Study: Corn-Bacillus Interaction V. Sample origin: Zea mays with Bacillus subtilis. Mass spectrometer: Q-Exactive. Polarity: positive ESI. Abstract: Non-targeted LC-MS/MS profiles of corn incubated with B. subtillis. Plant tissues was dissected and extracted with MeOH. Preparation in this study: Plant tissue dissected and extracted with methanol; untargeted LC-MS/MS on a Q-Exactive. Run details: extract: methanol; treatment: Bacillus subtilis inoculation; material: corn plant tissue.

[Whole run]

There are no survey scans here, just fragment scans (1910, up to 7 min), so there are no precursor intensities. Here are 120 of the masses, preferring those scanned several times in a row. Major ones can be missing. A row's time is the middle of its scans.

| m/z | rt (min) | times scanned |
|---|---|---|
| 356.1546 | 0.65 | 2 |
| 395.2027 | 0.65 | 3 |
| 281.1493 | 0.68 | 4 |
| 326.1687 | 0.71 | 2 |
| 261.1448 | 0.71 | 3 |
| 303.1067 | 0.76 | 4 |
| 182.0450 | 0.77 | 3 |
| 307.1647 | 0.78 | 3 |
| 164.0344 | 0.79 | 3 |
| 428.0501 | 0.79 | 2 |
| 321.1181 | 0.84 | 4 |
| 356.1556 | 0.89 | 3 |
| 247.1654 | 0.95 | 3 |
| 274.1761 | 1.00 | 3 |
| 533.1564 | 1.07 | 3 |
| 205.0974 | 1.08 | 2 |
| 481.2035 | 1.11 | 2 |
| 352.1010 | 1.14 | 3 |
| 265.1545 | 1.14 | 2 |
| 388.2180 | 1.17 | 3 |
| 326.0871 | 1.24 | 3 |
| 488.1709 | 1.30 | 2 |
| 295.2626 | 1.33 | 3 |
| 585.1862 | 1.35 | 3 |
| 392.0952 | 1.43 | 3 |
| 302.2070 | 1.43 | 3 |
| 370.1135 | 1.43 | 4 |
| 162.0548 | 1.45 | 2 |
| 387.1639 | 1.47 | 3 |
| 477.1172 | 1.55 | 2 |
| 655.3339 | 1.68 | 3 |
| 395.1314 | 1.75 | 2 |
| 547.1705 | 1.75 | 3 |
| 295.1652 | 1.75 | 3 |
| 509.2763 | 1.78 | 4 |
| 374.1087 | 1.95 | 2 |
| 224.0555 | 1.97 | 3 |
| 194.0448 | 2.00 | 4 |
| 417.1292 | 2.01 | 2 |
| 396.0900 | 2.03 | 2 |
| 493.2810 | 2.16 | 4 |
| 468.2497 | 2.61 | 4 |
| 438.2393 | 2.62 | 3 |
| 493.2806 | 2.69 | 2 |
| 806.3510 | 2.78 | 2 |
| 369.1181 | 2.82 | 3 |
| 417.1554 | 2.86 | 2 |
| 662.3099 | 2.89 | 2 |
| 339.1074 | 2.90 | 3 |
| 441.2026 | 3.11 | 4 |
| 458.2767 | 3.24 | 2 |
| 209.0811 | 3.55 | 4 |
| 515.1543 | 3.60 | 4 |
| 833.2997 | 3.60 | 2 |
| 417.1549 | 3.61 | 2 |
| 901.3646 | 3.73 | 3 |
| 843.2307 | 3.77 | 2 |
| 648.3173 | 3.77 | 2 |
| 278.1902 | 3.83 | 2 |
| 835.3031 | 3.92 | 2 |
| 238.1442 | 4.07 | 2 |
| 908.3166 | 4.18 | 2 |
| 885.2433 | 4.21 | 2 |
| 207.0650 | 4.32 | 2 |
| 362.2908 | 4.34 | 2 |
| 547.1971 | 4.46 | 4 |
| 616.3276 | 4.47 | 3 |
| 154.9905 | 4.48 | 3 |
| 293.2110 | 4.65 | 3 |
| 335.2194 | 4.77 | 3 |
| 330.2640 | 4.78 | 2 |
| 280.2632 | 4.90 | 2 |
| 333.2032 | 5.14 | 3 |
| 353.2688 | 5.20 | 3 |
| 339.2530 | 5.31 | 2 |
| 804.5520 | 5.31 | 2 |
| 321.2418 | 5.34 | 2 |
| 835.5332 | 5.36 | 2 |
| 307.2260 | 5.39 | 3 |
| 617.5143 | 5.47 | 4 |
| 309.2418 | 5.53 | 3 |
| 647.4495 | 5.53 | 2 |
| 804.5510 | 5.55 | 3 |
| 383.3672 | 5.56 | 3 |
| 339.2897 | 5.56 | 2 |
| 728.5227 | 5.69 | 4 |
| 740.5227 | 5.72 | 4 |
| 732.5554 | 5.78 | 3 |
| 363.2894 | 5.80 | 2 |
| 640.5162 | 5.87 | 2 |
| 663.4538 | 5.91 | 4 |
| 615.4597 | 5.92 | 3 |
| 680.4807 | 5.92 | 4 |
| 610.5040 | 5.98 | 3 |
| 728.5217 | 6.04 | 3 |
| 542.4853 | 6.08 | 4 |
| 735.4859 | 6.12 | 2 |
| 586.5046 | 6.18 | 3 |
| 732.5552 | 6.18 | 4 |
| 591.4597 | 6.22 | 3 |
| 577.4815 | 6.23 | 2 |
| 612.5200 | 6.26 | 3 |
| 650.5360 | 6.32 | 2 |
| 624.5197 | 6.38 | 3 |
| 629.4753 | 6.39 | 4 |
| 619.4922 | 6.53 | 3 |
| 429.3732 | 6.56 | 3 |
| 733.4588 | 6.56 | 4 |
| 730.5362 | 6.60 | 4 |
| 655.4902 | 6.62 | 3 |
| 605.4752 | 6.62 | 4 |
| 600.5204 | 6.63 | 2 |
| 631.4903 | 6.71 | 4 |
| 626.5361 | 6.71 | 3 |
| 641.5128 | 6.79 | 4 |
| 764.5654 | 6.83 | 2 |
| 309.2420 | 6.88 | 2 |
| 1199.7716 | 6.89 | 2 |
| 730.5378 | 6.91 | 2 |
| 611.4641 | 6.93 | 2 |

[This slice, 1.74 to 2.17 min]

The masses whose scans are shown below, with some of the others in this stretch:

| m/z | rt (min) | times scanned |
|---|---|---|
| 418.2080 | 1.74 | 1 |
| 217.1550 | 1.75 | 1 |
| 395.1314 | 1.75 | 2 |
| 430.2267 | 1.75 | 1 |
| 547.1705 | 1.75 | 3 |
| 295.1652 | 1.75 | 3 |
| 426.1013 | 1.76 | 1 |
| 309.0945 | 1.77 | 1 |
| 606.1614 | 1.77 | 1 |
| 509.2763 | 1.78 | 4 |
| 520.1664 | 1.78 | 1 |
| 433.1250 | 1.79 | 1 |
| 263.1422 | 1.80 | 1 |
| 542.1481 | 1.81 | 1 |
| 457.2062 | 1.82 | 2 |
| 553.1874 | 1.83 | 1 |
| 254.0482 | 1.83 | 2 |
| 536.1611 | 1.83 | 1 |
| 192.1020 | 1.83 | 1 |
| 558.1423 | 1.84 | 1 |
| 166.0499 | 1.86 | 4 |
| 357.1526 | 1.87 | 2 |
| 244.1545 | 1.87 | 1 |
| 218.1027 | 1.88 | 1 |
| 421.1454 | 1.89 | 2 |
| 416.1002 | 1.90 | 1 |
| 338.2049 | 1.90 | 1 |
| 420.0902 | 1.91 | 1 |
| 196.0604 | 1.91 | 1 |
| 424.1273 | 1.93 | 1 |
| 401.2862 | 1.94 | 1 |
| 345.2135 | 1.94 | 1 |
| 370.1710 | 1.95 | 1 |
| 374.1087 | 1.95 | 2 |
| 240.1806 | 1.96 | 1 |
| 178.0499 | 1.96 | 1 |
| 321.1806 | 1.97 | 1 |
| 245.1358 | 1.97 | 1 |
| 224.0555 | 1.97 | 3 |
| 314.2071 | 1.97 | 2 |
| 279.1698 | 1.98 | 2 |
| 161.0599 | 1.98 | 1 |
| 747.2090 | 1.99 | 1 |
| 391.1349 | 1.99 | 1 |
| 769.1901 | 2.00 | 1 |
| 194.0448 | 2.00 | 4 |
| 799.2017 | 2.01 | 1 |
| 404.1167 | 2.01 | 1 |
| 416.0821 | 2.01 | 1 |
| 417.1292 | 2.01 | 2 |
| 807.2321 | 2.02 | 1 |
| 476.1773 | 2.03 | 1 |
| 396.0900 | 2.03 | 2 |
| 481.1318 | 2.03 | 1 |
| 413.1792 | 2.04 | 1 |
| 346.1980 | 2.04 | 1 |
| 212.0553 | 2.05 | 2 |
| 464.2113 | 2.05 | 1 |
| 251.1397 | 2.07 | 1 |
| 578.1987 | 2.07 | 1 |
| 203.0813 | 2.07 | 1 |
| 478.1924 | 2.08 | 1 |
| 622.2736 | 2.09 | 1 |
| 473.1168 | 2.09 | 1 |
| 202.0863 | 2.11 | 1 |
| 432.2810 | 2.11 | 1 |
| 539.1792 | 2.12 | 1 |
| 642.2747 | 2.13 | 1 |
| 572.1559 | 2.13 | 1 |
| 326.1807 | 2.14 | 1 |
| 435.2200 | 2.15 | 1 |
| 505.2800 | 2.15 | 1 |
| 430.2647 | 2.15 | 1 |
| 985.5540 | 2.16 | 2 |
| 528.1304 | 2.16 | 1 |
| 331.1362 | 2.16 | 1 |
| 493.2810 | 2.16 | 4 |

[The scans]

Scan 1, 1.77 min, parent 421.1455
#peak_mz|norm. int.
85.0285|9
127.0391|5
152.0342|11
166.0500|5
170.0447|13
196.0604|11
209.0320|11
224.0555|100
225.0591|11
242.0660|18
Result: Ion C16H25N2O11+, likely [M+NH4]+ of C16H21NO11; structure open. (p = 0.95).
Annotated peaks: m/z 85.0285 C4H5O2+; m/z 127.0391 C6H7O3+; m/z 152.0342 C7H6NO3+; m/z 166.0500 C8H8NO3+; m/z 170.0447 C7H8NO4+; m/z 196.0604 C9H10NO4+; m/z 209.0320 C9H7NO5+•; m/z 224.0555 C10H10NO5+ (C6H15NO6 lost); m/z 242.0660 C10H12NO6+ (C6H13NO5 lost)

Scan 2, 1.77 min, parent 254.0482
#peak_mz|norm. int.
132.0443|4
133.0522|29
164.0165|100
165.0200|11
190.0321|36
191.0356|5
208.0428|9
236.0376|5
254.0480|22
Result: Ion C11H12NO4S+, likely [M+H]+ of C11H11NO4S; structure open. (p = 0.97). Class: Indoles and derivatives.
Annotated peaks: m/z 132.0443 C8H6NO+ (C3H6O3S lost); m/z 133.0522 C8H7NO+•; m/z 164.0165 C8H6NOS+ (C3H6O3 lost); m/z 190.0321 C10H8NOS+ (CH2O2 + H2O lost); m/z 208.0428 C10H10NO2S+ (CH2O2 lost); m/z 236.0376 C11H10NO3S+ (H2O lost); m/z 254.0480 C11H12NO4S+ precursor

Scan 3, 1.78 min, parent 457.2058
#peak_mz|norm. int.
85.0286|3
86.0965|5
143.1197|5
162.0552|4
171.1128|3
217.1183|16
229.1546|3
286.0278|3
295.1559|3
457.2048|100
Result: Low-mass fragments fit 86.0965 C5H12N+, 85.0286 C4H5O2+.

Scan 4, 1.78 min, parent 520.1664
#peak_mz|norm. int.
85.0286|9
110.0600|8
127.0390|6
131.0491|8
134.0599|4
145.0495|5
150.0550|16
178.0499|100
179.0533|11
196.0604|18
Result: Composition C21H30NO14+; not identified further. (p = 1.00).
Annotated peaks: m/z 85.0286 C4H5O2+; m/z 110.0600 C6H8NO+; m/z 127.0390 C6H7O3+; m/z 131.0491 C9H7O+; m/z 134.0599 C8H8NO+; m/z 145.0495 C6H9O4+; m/z 150.0550 C8H8NO2+; m/z 178.0499 C9H8NO3+; m/z 196.0604 C9H10NO4+

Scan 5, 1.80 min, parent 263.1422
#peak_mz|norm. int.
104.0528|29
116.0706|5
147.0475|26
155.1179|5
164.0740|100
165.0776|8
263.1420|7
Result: Ion C11H23N2O3S+, likely [M+H]+ of C11H22N2O3S; structure open. (p = 0.99). Class: Carboxylic acids and derivatives.
Annotated peaks: m/z 104.0528 C4H10NS+ (C7H13NO3 lost); m/z 116.0706 C5H10NO2+ (C6H13NOS lost); m/z 147.0475 C6H11O2S+ (C5H12N2O lost); m/z 155.1179 C8H15N2O+ (C3H8O2S lost); m/z 164.0740 C6H14NO2S+ (C5H9NO lost); m/z 263.1420 C11H23N2O3S+ precursor
Possible structures for C11H22N2O3S [M+H]+ (probability): COC(=O)C(CCSC)NC(=O)C(N)C(C)C (in silico): 0.19; none of these: 0.81

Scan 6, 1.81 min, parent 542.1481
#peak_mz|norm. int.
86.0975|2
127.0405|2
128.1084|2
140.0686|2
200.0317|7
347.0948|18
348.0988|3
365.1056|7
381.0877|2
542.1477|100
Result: Ion C21H29NNaO14+, likely [M+Na]+ of C21H29NO14; structure open. (p = 0.95).
Annotated peaks: m/z 86.0975 C5H12N+; m/z 140.0686 C5H11NNaO2+; m/z 200.0317 C9H7NNaO3+; m/z 347.0948 C12H20NaO10+ (C9H9NO4 lost); m/z 542.1477 C21H29NNaO14+ precursor
Possible structures for C21H29NO14 [M+Na]+ (probability): COc1ccc2c(c1)OC(OC1OC(COC3OC(CO)C(O)C(O)C3O)C(O)C(O)C1O)C(=O)N2 (in silico): 0.15; O=C1C(COC2OC(COC3OC(CO)C(O)C(O)C3O)C(O)C(O)C2O)Oc2ccccc2N1O (in silico): 0.03; none of these: 0.82

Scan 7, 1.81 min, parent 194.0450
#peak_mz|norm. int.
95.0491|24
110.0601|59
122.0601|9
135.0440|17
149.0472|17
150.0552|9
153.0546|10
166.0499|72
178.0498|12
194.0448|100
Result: Composition C9H8NO4+; not identified further. Possibly formed in the source. (p = 1.00).
Annotated peaks: m/z 95.0491 C6H7O+ (C3HNO3 lost); m/z 110.0601 C6H8NO+ (C3O3 lost); m/z 122.0601 C7H8NO+ (C2O3 lost); m/z 135.0440 C8H7O2+ (CHNO2 lost); m/z 149.0472 C8H7NO2+•; m/z 150.0552 C8H8NO2+ (CO2 lost); m/z 166.0499 C8H8NO3+ (CO lost); m/z 194.0448 C9H8NO4+ precursor

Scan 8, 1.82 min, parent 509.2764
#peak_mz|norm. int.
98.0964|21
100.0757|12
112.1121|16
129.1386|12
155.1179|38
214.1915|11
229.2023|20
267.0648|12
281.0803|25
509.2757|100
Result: Ion C28H37N4O5+, likely [M+H]+ of C28H36N4O5; structure open. (p = 0.99).
Annotated peaks: m/z 98.0964 C6H12N+; m/z 100.0757 C5H10NO+; m/z 112.1121 C7H14N+; m/z 129.1386 C7H17N2+; m/z 155.1179 C8H15N2O+; m/z 214.1915 C11H24N3O+; m/z 229.2023 C11H25N4O+; m/z 281.0803 C17H13O4+; m/z 509.2757 C28H37N4O5+ precursor

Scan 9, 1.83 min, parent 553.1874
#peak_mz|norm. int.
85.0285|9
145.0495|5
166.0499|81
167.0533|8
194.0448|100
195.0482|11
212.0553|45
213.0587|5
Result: [M+NH4]+ of C21H29NO15; a weak lead is DIBOA dihexose, COc1ccc2c(c1)OC(OC1OC(CO)C(O)C(OC3OC(CO)C(O)C(O)C3O)C1O)C(=O)N2O or something close to it. (p = 0.53). Class: Benzoxazines.
Annotated peaks: m/z 85.0285 C4H5O2+; m/z 145.0495 C6H9O4+; m/z 166.0499 C8H8NO3+; m/z 194.0448 C9H8NO4+; m/z 212.0553 C9H10NO5+
Possible structures for C21H29NO15 [M+NH4]+ (probability): DIBOA dihexose, COc1ccc2c(c1)OC(OC1OC(CO)C(O)C(OC3OC(CO)C(O)C(O)C3O)C1O)C(=O)N2O: 0.26; COc1ccc2c(c1)OC(OC1OC(CO)C(O)C(O)C1O)C(=O)N2OC1OC(CO)C(O)C(O)C1O: 0.13; COc1ccc2c(c1)OC(OC1OC(COC3OC(CO)C(O)C(O)C3O)C(O)C(O)C1O)C(=O)N2O (in silico): 0.05; COc1ccc2c(c1)OC(OC1OC(CO)C(OC3OC(CO)C(O)C(O)C3O)C(O)C1O)C(=O)N2O (in silico): 0.03; DIMBOA + O-Hex-Hex, COc1ccc2c(c1)OC(OC1OC(CO)C(O)C(O)C1OC1OC(CO)C(O)C(O)C1O)C(=O)N2O (in silico): 0.03; none of these: 0.50

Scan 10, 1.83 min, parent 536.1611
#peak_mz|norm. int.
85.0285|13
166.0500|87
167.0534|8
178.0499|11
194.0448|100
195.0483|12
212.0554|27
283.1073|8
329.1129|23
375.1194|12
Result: Appears at about the same time as scan 9, and the two masses fit one molecule, C21H29NO15, as [M+NH4]+ there and [M+H]+ here. The ion is then C21H30NO15+.
Annotated peaks: m/z 85.0285 C4H5O2+; m/z 166.0500 C8H8NO3+; m/z 178.0499 C9H8NO3+; m/z 194.0448 C9H8NO4+; m/z 212.0554 C9H10NO5+; m/z 329.1129 C14H19NO8+•

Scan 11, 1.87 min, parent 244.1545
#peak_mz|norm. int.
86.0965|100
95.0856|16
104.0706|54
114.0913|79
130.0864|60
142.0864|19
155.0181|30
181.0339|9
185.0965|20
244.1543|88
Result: Ion formula probably C12H22NO4+. (p = 0.66).
Annotated peaks: m/z 86.0965 C5H12N+ (C7H10O4 lost); m/z 95.0856 C7H11+ (C5H11NO4 lost); m/z 104.0706 C4H10NO2+ (C8H12O2 lost); m/z 114.0913 C6H12NO+ (C6H10O3 lost); m/z 130.0864 C6H12NO2+ (C6H10O2 lost); m/z 142.0864 C7H12NO2+ (C5H10O2 lost); m/z 244.1543 C12H22NO4+ precursor

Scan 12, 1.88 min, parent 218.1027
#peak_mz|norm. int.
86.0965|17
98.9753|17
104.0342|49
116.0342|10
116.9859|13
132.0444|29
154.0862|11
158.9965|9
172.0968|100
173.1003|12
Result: Ion C9H16NO5+, likely [M+H]+ of C9H15NO5; structure open. (p = 0.99). Class: Carboxylic acids and derivatives.
Annotated peaks: m/z 86.0965 C5H12N+ (C4H4O5 lost); m/z 104.0342 C3H6NO3+ (C6H10O2 lost); m/z 116.0342 C4H6NO3+ (C5H10O2 lost); m/z 132.0444 C8H6NO+; m/z 154.0862 C8H12NO2+ (CH2O2 + H2O lost); m/z 172.0968 C8H14NO3+ (CH2O2 lost)

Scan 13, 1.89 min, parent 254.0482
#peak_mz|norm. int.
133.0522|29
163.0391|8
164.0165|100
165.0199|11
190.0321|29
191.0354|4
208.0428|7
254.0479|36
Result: Ion C11H12NO4S+, likely [M+H]+ of C11H11NO4S; structure open. (p = 0.97).
Annotated peaks: m/z 133.0522 C8H7NO+•; m/z 163.0391 C9H7O3+ (C2H5NOS lost); m/z 164.0165 C8H6NOS+ (C3H6O3 lost); m/z 190.0321 C10H8NOS+ (CH2O2 + H2O lost); m/z 208.0428 C10H10NO2S+ (CH2O2 lost); m/z 254.0479 C11H12NO4S+ precursor

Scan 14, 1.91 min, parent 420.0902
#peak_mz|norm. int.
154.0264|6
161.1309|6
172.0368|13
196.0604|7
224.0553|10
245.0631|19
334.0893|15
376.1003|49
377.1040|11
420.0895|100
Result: Ion C17H19NNaO10+, likely [M+Na]+ of C17H19NO10; structure open. (p = 0.94).
Annotated peaks: m/z 154.0264 C8H5NNaO+; m/z 172.0368 C8H7NNaO2+; m/z 196.0604 C9H10NO4+; m/z 224.0553 C10H10NO5+ (C7H9NaO5 lost); m/z 245.0631 C8H14NaO7+ (C9H5NO3 lost); m/z 334.0893 C14H17NNaO7+ (C3H2O3 lost); m/z 376.1003 C16H19NNaO8+ (CO2 lost); m/z 420.0895 C17H19NNaO10+ precursor
Possible structures for C17H19NO10 [M+Na]+ (probability): O=C(O)CC(=O)OCC1OC(OC2C(O)=Nc3ccccc32)C(O)C(O)C1O (in silico): 0.11; O=C(O)CC(=O)OCC1OC(Oc2cc3cc[nH]c3cc2O)C(O)C(O)C1O: 0.11; none of these: 0.78

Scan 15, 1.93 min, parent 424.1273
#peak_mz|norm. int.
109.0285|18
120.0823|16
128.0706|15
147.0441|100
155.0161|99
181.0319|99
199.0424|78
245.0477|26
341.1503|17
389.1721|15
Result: Unassigned.

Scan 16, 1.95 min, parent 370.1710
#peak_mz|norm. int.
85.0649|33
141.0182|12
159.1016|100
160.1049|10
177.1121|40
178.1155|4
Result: Ion C14H28NO10+, likely [M+NH4]+ of C14H24O10; structure open. (p = 0.98).
Annotated peaks: m/z 85.0649 C5H9O+; m/z 141.0182 C6H5O4+; m/z 159.1016 C8H15O3+; m/z 177.1121 C8H17O4+ (C6H11NO6 lost)

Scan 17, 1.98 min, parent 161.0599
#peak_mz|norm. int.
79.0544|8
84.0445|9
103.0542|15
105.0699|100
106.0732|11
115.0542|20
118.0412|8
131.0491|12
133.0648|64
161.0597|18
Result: Composition C10H9O2+; not identified further. (p = 1.00).
Annotated peaks: m/z 79.0544 C6H7+ (C4H2O2 lost); m/z 103.0542 C8H7+ (C2H2O2 lost); m/z 105.0699 C8H9+ (C2O2 lost); m/z 115.0542 C9H7+ (CH2O2 lost); m/z 131.0491 C9H7O+ (CH2O lost); m/z 133.0648 C9H9O+ (CO lost); m/z 161.0597 C10H9O2+ precursor

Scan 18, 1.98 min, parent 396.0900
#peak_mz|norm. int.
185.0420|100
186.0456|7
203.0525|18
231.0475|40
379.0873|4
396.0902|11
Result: [M+Na]+ of C15H19NO10; probably DIMBOA + O-Hex, COc1ccc2c(c1)OC(OC1OC(CO)C(O)C(O)C1O)C(=O)N2O or a near isomer. (p = 0.86).
Annotated peaks: m/z 185.0420 C6H10NaO5+; m/z 203.0525 C6H12NaO6+ (C9H7NO4 lost); m/z 231.0475 C7H12NaO7+ (C8H7NO3 lost); m/z 396.0902 C15H19NNaO10+ precursor

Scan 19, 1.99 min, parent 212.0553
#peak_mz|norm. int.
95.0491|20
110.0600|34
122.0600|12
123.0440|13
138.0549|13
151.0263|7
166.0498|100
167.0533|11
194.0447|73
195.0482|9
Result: Composition C9H10NO5+; not identified further. (p = 1.00). Class: Benzoxazines.
Annotated peaks: m/z 95.0491 C6H7O+ (C3H3NO4 lost); m/z 110.0600 C6H8NO+ (C3H2O4 lost); m/z 122.0600 C7H8NO+ (C2H2O4 lost); m/z 123.0440 C7H7O2+ (C2H3NO3 lost); m/z 138.0549 C7H8NO2+ (C2H2O3 lost); m/z 166.0498 C8H8NO3+ (CH2O2 lost); m/z 194.0447 C9H8NO4+ (H2O lost)

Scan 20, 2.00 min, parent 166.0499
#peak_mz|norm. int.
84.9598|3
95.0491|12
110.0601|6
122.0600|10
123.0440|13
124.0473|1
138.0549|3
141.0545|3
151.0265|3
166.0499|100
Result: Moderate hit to Coixol, COc1ccc2[nH]c(=O)oc2c1; C8H7NO3 as [M+H]+. The formula is firmer than the structure. Class: Organoheterocyclic compounds / Benzoxazoles.
Annotated peaks: m/z 95.0491 C6H7O+ (C2HNO2 lost); m/z 110.0601 C6H8NO+ (C2O2 lost); m/z 122.0600 C7H8NO+ (CO2 lost); m/z 123.0440 C7H7O2+ (HNCO lost); m/z 138.0549 C7H8NO2+ (CO lost); m/z 151.0265 C7H5NO3+•; m/z 166.0499 C8H8NO3+ precursor

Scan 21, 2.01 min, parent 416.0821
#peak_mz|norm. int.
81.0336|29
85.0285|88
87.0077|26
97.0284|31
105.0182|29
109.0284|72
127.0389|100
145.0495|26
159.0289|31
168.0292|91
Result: Ion formula probably C16H18NO12+. (p = 0.81).
Annotated peaks: m/z 81.0336 C5H5O+; m/z 85.0285 C4H5O2+; m/z 87.0077 C3H3O3+; m/z 97.0284 C5H5O2+; m/z 105.0182 C3H5O4+; m/z 109.0284 C6H5O2+; m/z 127.0389 C6H7O3+; m/z 145.0495 C6H9O4+; m/z 159.0289 C6H7O5+; m/z 168.0292 C7H6NO4+

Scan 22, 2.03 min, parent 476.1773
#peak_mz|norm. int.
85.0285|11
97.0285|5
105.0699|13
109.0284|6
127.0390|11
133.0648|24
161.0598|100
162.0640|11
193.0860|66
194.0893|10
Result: Ion C20H30NO12+, likely [M+NH4]+ of C20H26O12; structure open. (p = 0.99). Class: Organooxygen compounds.
Annotated peaks: m/z 85.0285 C4H5O2+; m/z 97.0285 C5H5O2+; m/z 105.0699 C8H9+; m/z 109.0284 C6H5O2+; m/z 127.0390 C6H7O3+; m/z 133.0648 C9H9O+; m/z 161.0598 C10H9O2+; m/z 193.0860 C11H13O3+
Possible structures for C20H26O12 [M+NH4]+ (probability): COc1cc(C=CCO)cc(OC)c1OC1OC(COC(=O)CC(=O)O)C(O)C(O)C1O (in silico): 0.20; none of these: 0.80

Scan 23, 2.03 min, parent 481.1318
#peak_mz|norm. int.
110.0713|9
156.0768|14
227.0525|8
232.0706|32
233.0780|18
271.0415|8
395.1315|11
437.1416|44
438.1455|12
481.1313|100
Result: Appears at about the same time as scan 22, and together they fit one molecule, C20H26O12, as [M+NH4]+ there and [M+Na]+ here. That would make the ion C20H26NaO12+.
Annotated peaks: m/z 227.0525 C8H12NaO6+; m/z 232.0706 C11H13NaO4+•; m/z 233.0780 C11H14NaO4+; m/z 271.0415 C9H12NaO8+; m/z 395.1315 C17H24NaO9+ (C3H2O3 lost); m/z 437.1416 C19H26NaO10+ (CO2 lost); m/z 481.1313 C20H26NaO12+ precursor
Possible structures for C20H26O12 [M+Na]+ (probability): COc1cc(C=CCO)cc(OC)c1OC1OC(COC(=O)CC(=O)O)C(O)C(O)C1O (in silico): 0.19; none of these: 0.81

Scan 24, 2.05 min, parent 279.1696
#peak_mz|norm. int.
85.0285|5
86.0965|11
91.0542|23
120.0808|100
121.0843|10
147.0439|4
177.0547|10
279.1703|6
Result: Tentative: H-Phe-Leu-OH (C15H22N2O3, [M+H]+), O=C(O)C(CC(C)C)NC(=O)C(N)Cc1ccccc1, or a close isomer. The spectrum does not separate it from Phenylalanylisoleucine (CCC(C)C(NC(=O)C(N)Cc1ccccc1)C(=O)O). (Carboxylic acids and derivatives).
Annotated peaks: m/z 86.0965 C5H12N+ (C10H11NO3 lost); m/z 120.0808 C8H10N+ (C7H13NO3 lost); m/z 279.1703 C15H23N2O3+ precursor

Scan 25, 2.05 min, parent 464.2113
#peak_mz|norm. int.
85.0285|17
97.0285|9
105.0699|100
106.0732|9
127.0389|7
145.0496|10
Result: Ion C20H34NO11+, likely [M+NH4]+ of C20H30O11; structure open. (p = 1.00). Class: Organooxygen compounds.
Annotated peaks: m/z 85.0285 C4H5O2+; m/z 97.0285 C5H5O2+; m/z 105.0699 C8H9+; m/z 127.0389 C6H7O3+; m/z 145.0496 C6H9O4+
Possible structures for C20H30O11 [M+NH4]+ (probability): CC(OC1OC(COC2OC(CO)C(O)C(O)C2O)C(O)C(O)C1O)c1ccccc1: 0.10; none of these: 0.90

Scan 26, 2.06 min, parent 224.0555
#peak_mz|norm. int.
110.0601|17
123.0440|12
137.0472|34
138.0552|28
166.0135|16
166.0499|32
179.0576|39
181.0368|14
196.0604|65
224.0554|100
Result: Composition C10H10NO5+; not identified further. (p = 0.99).
Annotated peaks: m/z 110.0601 C6H8NO+ (C4H2O4 lost); m/z 123.0440 C7H7O2+ (C3H3NO3 lost); m/z 137.0472 C7H7NO2+•; m/z 138.0552 C7H8NO2+ (C3H2O3 lost); m/z 166.0135 C7H4NO4+ (C3H6O lost); m/z 166.0499 C8H8NO3+ (C2H2O2 lost); m/z 179.0576 C9H9NO3+•; m/z 181.0368 C8H7NO4+•; m/z 196.0604 C9H10NO4+ (CO lost); m/z 224.0554 C10H10NO5+ precursor

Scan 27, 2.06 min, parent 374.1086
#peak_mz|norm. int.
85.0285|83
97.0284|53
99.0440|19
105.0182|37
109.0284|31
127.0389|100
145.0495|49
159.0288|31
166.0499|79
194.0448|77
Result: Appears at about the same time as scan 18, and the two masses fit one molecule, C15H19NO10, as [M+Na]+ there and [M+H]+ here. [M+H]+ of C15H19NO10; a weak lead is DIMBOA + O-Hex, COc1ccc2c(c1)OC(OC1OC(CO)C(O)C(O)C1O)C(=O)N2O or something close to it. This scan alone may not settle the call. (p = 0.61).
Annotated peaks: m/z 85.0285 C4H5O2+; m/z 97.0284 C5H5O2+; m/z 99.0440 C5H7O2+; m/z 105.0182 C3H5O4+; m/z 109.0284 C6H5O2+; m/z 127.0389 C6H7O3+; m/z 145.0495 C6H9O4+; m/z 159.0288 C6H7O5+; m/z 166.0499 C8H8NO3+; m/z 194.0448 C9H8NO4+ (C6H12O6 lost)

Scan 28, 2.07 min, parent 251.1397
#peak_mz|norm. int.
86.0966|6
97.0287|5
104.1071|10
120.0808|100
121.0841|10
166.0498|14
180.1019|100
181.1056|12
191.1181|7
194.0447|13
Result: [M+H]+ of C13H18N2O3; a weak lead is COC(=O)C(Cc1ccccc1)NC(=O)C(C)N or something close to it. (p = 0.60). Class: Carboxylic acids and derivatives.
Annotated peaks: m/z 86.0966 C5H12N+ (C8H7NO3 lost); m/z 97.0287 C5H5O2+ (C8H14N2O lost); m/z 104.1071 C5H14NO+ (C8H5NO2 lost); m/z 120.0808 C8H10N+ (C5H9NO3 lost); m/z 166.0498 C8H8NO3+ (C5H11N lost); m/z 180.1019 C10H14NO2+ (C3H5NO lost); m/z 191.1181 C11H15N2O+ (C2H4O2 lost)

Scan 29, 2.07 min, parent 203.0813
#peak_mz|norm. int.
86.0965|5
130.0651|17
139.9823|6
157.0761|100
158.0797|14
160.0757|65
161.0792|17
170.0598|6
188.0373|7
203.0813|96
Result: Composition C11H11N2O2+; not identified further. (p = 0.91).
Annotated peaks: m/z 130.0651 C9H8N+ (C2H3NO2 lost); m/z 157.0761 C10H9N2+ (CH2O2 lost); m/z 160.0757 C10H10NO+ (HNCO lost); m/z 203.0813 C11H11N2O2+ precursor

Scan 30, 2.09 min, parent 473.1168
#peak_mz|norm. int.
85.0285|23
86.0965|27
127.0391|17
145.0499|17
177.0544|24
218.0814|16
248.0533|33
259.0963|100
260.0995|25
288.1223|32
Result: Ion formula probably C20H22N2NaO10+. This ion alone may not settle the call. (p = 0.64).
Annotated peaks: m/z 85.0285 C4H5O2+; m/z 86.0965 C5H12N+; m/z 127.0391 C6H7O3+; m/z 145.0499 C6H9O4+; m/z 177.0544 C10H9O3+; m/z 218.0814 C12H12NO3+; m/z 248.0533 C10H11NNaO5+; m/z 259.0963 C15H15O4+

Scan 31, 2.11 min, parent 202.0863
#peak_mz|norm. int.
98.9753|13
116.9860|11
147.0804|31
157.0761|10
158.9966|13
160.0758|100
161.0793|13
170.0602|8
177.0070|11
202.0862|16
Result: Ion formula probably C12H12NO2+. (p = 0.68).
Annotated peaks: m/z 147.0804 C10H11O+ (C2HNO lost); m/z 160.0758 C10H10NO+ (C2H2O lost); m/z 170.0602 C11H8NO+ (CH4O lost); m/z 202.0862 C12H12NO2+ precursor
Possible structures for C12H13NO3 [M+H-H2O]+ (probability): methyl 3-hydroxy-3-(1H-indol-3-yl)propanoate, COC(=O)CC(O)c1c[nH]c2ccccc12: 0.16; none of these: 0.84

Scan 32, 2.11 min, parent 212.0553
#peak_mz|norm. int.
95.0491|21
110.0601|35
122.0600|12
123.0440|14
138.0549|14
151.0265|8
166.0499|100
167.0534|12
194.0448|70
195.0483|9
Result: [M+H]+ of C9H9NO5, probably DIMBOA, COc1ccc2c(c1)OC(O)C(=O)N2O. (p = 0.80). Class: Benzoxazines.
Annotated peaks: m/z 95.0491 C6H7O+ (C3H3NO4 lost); m/z 110.0601 C6H8NO+ (C3H2O4 lost); m/z 122.0600 C7H8NO+ (C2H2O4 lost); m/z 123.0440 C7H7O2+ (C2H3NO3 lost); m/z 138.0549 C7H8NO2+ (C2H2O3 lost); m/z 166.0499 C8H8NO3+ (CH2O2 lost); m/z 194.0448 C9H8NO4+ (H2O lost)
Possible structures for C9H9NO5 [M+H]+ (probability): DIMBOA, COc1ccc2c(c1)OC(O)C(=O)N2O: 0.80; none of these: 0.20

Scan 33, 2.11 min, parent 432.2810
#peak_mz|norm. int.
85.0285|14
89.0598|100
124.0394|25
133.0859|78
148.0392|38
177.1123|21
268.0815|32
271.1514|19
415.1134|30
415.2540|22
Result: Ion formula probably C18H42NO10+. This ion alone may not settle the call. (p = 0.80).
Annotated peaks: m/z 85.0285 C4H5O2+; m/z 89.0598 C4H9O2+; m/z 133.0859 C6H13O3+; m/z 177.1123 C8H17O4+; m/z 415.2540 C18H39O10+ (NH3 lost)

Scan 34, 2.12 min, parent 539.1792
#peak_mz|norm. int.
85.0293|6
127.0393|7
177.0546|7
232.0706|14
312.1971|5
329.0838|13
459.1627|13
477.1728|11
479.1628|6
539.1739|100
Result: Low-mass fragments fit 85.0293 C4H5O2+.

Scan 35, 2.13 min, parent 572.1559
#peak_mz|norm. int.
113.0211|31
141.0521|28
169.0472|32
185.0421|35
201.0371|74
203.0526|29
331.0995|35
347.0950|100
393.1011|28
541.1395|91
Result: Ion formula probably C22H31NNaO15+. (p = 0.64).
Annotated peaks: m/z 113.0211 C3H6NaO3+; m/z 141.0521 C5H10NaO3+; m/z 169.0472 C6H10NaO4+; m/z 185.0421 C6H10NaO5+; m/z 201.0371 C6H10NaO6+; m/z 203.0526 C6H12NaO6+; m/z 331.0995 C12H20NaO9+; m/z 541.1395 C21H28NNaO14+•

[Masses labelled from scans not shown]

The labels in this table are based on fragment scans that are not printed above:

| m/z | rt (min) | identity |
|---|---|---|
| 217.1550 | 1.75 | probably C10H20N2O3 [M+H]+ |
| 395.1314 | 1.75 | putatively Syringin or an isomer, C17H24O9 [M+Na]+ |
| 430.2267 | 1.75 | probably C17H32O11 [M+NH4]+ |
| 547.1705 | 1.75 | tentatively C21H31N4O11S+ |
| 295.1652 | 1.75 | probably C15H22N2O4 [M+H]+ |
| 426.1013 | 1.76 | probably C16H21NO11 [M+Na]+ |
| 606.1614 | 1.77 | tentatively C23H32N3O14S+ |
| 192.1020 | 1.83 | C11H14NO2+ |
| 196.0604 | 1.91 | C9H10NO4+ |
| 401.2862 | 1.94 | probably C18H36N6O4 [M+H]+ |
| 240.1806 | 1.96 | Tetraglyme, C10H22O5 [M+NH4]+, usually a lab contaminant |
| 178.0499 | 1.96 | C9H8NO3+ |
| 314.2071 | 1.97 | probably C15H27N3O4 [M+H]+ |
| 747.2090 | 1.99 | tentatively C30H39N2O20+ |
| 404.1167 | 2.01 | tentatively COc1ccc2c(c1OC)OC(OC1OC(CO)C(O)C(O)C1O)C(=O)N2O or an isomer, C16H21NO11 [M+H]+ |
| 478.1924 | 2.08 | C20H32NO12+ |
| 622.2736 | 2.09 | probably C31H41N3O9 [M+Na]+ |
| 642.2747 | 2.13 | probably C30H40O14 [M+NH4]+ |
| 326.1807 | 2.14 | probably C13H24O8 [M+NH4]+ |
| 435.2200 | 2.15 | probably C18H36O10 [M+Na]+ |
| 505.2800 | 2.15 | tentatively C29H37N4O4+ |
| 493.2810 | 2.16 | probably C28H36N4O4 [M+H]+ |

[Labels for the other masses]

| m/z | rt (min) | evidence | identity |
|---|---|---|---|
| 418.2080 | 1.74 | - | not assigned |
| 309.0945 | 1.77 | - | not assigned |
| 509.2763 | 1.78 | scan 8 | probably C28H36N4O5 [M+H]+ |
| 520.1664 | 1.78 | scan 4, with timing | probably [M+H]+ of the molecule that gives 542.1481 (C21H29NO14) |
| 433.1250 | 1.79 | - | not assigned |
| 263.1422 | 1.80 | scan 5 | probably C11H22N2O3S [M+H]+ |
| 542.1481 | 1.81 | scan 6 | probably C21H29NO14 [M+Na]+ |
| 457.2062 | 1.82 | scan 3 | not assigned |
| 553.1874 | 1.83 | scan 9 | tentatively DIBOA dihexose or an isomer, C21H29NO15 [M+NH4]+ |
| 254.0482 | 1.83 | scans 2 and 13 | probably C11H11NO4S [M+H]+ |
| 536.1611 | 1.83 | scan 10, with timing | probably [M+H]+ of the molecule that gives 553.1874 (tentatively DIBOA dihexose or an isomer) |
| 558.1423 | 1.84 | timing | probably [M+Na]+ of the molecule that gives 553.1874 (tentatively DIBOA dihexose or an isomer) |
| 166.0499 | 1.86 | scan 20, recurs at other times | tentatively Coixol or an isomer, C8H7NO3 [M+H]+ (perhaps background, or a peak's tail) |
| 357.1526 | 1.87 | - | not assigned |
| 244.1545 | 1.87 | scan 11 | tentatively C12H22NO4+ |
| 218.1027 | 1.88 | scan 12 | probably C9H15NO5 [M+H]+ |
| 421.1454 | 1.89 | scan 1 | probably C16H21NO11 [M+NH4]+ |
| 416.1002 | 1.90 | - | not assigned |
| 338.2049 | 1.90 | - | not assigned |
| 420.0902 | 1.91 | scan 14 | probably C17H19NO10 [M+Na]+ |
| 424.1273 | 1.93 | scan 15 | not assigned |
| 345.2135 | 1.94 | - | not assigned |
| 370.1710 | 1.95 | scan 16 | probably C14H24O10 [M+NH4]+ |
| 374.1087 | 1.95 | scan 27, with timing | probably [M+H]+ of the molecule that gives 396.0900 (likely DIMBOA + O-Hex or an isomer) |
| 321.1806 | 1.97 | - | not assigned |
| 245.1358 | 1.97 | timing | probably [M+Na]+ of the molecule that gives 240.1806 (Tetraglyme), usually a lab contaminant |
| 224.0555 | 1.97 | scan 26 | C10H10NO5+ |
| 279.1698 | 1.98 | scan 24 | tentatively H-Phe-Leu-OH or an isomer, C15H22N2O3 [M+H]+ |
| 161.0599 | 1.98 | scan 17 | C10H9O2+ |
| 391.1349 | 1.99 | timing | probably [M+NH4]+ of the molecule that gives 396.0900 (likely DIMBOA + O-Hex or an isomer) |
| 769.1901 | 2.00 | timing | probably [2M+Na]+ of the molecule that gives 396.0900 (likely DIMBOA + O-Hex or an isomer) |
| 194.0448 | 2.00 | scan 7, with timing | probably [M+H-H2O]+ of the molecule that gives 212.0553 (likely DIMBOA) |
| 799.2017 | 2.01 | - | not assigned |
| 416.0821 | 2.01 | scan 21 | tentatively C16H18NO12+ |
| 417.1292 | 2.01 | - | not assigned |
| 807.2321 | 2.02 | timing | probably [2M+H]+ of the molecule that gives 404.1167 (C16H21NO11) |
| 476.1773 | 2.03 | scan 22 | probably C20H26O12 [M+NH4]+ |
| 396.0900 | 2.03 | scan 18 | likely DIMBOA + O-Hex or an isomer, C15H19NO10 [M+Na]+ |
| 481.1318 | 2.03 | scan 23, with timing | probably [M+Na]+ of the molecule that gives 476.1773 (C20H26O12) |
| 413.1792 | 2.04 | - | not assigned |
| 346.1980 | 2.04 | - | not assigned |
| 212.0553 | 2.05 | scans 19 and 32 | likely DIMBOA, C9H9NO5 [M+H]+ |
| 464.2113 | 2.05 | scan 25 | probably C20H30O11 [M+NH4]+ |
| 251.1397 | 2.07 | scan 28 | tentatively COC(=O)C(Cc1ccccc1)NC(=O)C(C)N or an isomer, C13H18N2O3 [M+H]+ |
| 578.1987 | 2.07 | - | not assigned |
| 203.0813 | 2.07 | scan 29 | C11H11N2O2+ |
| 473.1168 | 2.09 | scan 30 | tentatively C20H22N2NaO10+ |
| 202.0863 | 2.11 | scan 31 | tentatively C12H12NO2+ |
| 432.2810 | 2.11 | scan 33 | tentatively C18H42NO10+ |
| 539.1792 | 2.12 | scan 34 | not assigned |
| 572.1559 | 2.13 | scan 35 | tentatively C22H31NNaO15+ |
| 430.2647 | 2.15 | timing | probably [M+NH4]+ of the molecule that gives 435.2200 (C18H36O10) |
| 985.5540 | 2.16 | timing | probably [2M+H]+ of the molecule that gives 493.2810 (C28H36N4O4) |
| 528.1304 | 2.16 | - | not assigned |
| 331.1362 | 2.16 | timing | probably [M+Na]+ of the molecule that gives 326.1807 (C13H24O8) |

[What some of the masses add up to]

- At 1.81 min, 2 masses probably come from one molecule, C21H29NO14: 542.1481 [M+Na]+ and 520.1664 [M+H]+.
- At 1.83 min, 3 masses probably come from one molecule, tentatively DIBOA dihexose or an isomer (C21H29NO15): 553.1874 [M+NH4]+, 536.1611 [M+H]+ and 558.1423 [M+Na]+.
- At 1.96 min, 2 masses probably come from one molecule, Tetraglyme (C10H22O5), usually a lab contaminant: 240.1806 [M+NH4]+ and 245.1358 [M+Na]+.
- At 2.01 min, 2 masses probably come from one molecule, tentatively COc1ccc2c(c1OC)OC(OC1OC(CO)C(O)C(O)C1O)C(=O)N2O or an isomer (C16H21NO11): 404.1167 [M+H]+ and 807.2321 [2M+H]+.
- At 2.03 min, 2 masses probably come from one molecule, C20H26O12: 476.1773 [M+NH4]+ and 481.1318 [M+Na]+.
- At 2.03 min, 4 masses probably come from one molecule, likely DIMBOA + O-Hex or an isomer (C15H19NO10): 396.0900 [M+Na]+, 374.1087 [M+H]+, 391.1349 [M+NH4]+ and 769.1901 [2M+Na]+.
- At 2.05 min, 2 masses probably come from one molecule, likely DIMBOA (C9H9NO5): 212.0553 [M+H]+ and 194.0448 [M+H-H2O]+.
- At 2.14 min, 2 masses probably come from one molecule, C13H24O8: 326.1807 [M+NH4]+ and 331.1362 [M+Na]+.
- At 2.15 min, 2 masses probably come from one molecule, C18H36O10: 435.2200 [M+Na]+ and 430.2647 [M+NH4]+.
- At 2.16 min, 2 masses probably come from one molecule, C28H36N4O4: 493.2810 [M+H]+ and 985.5540 [2M+H]+.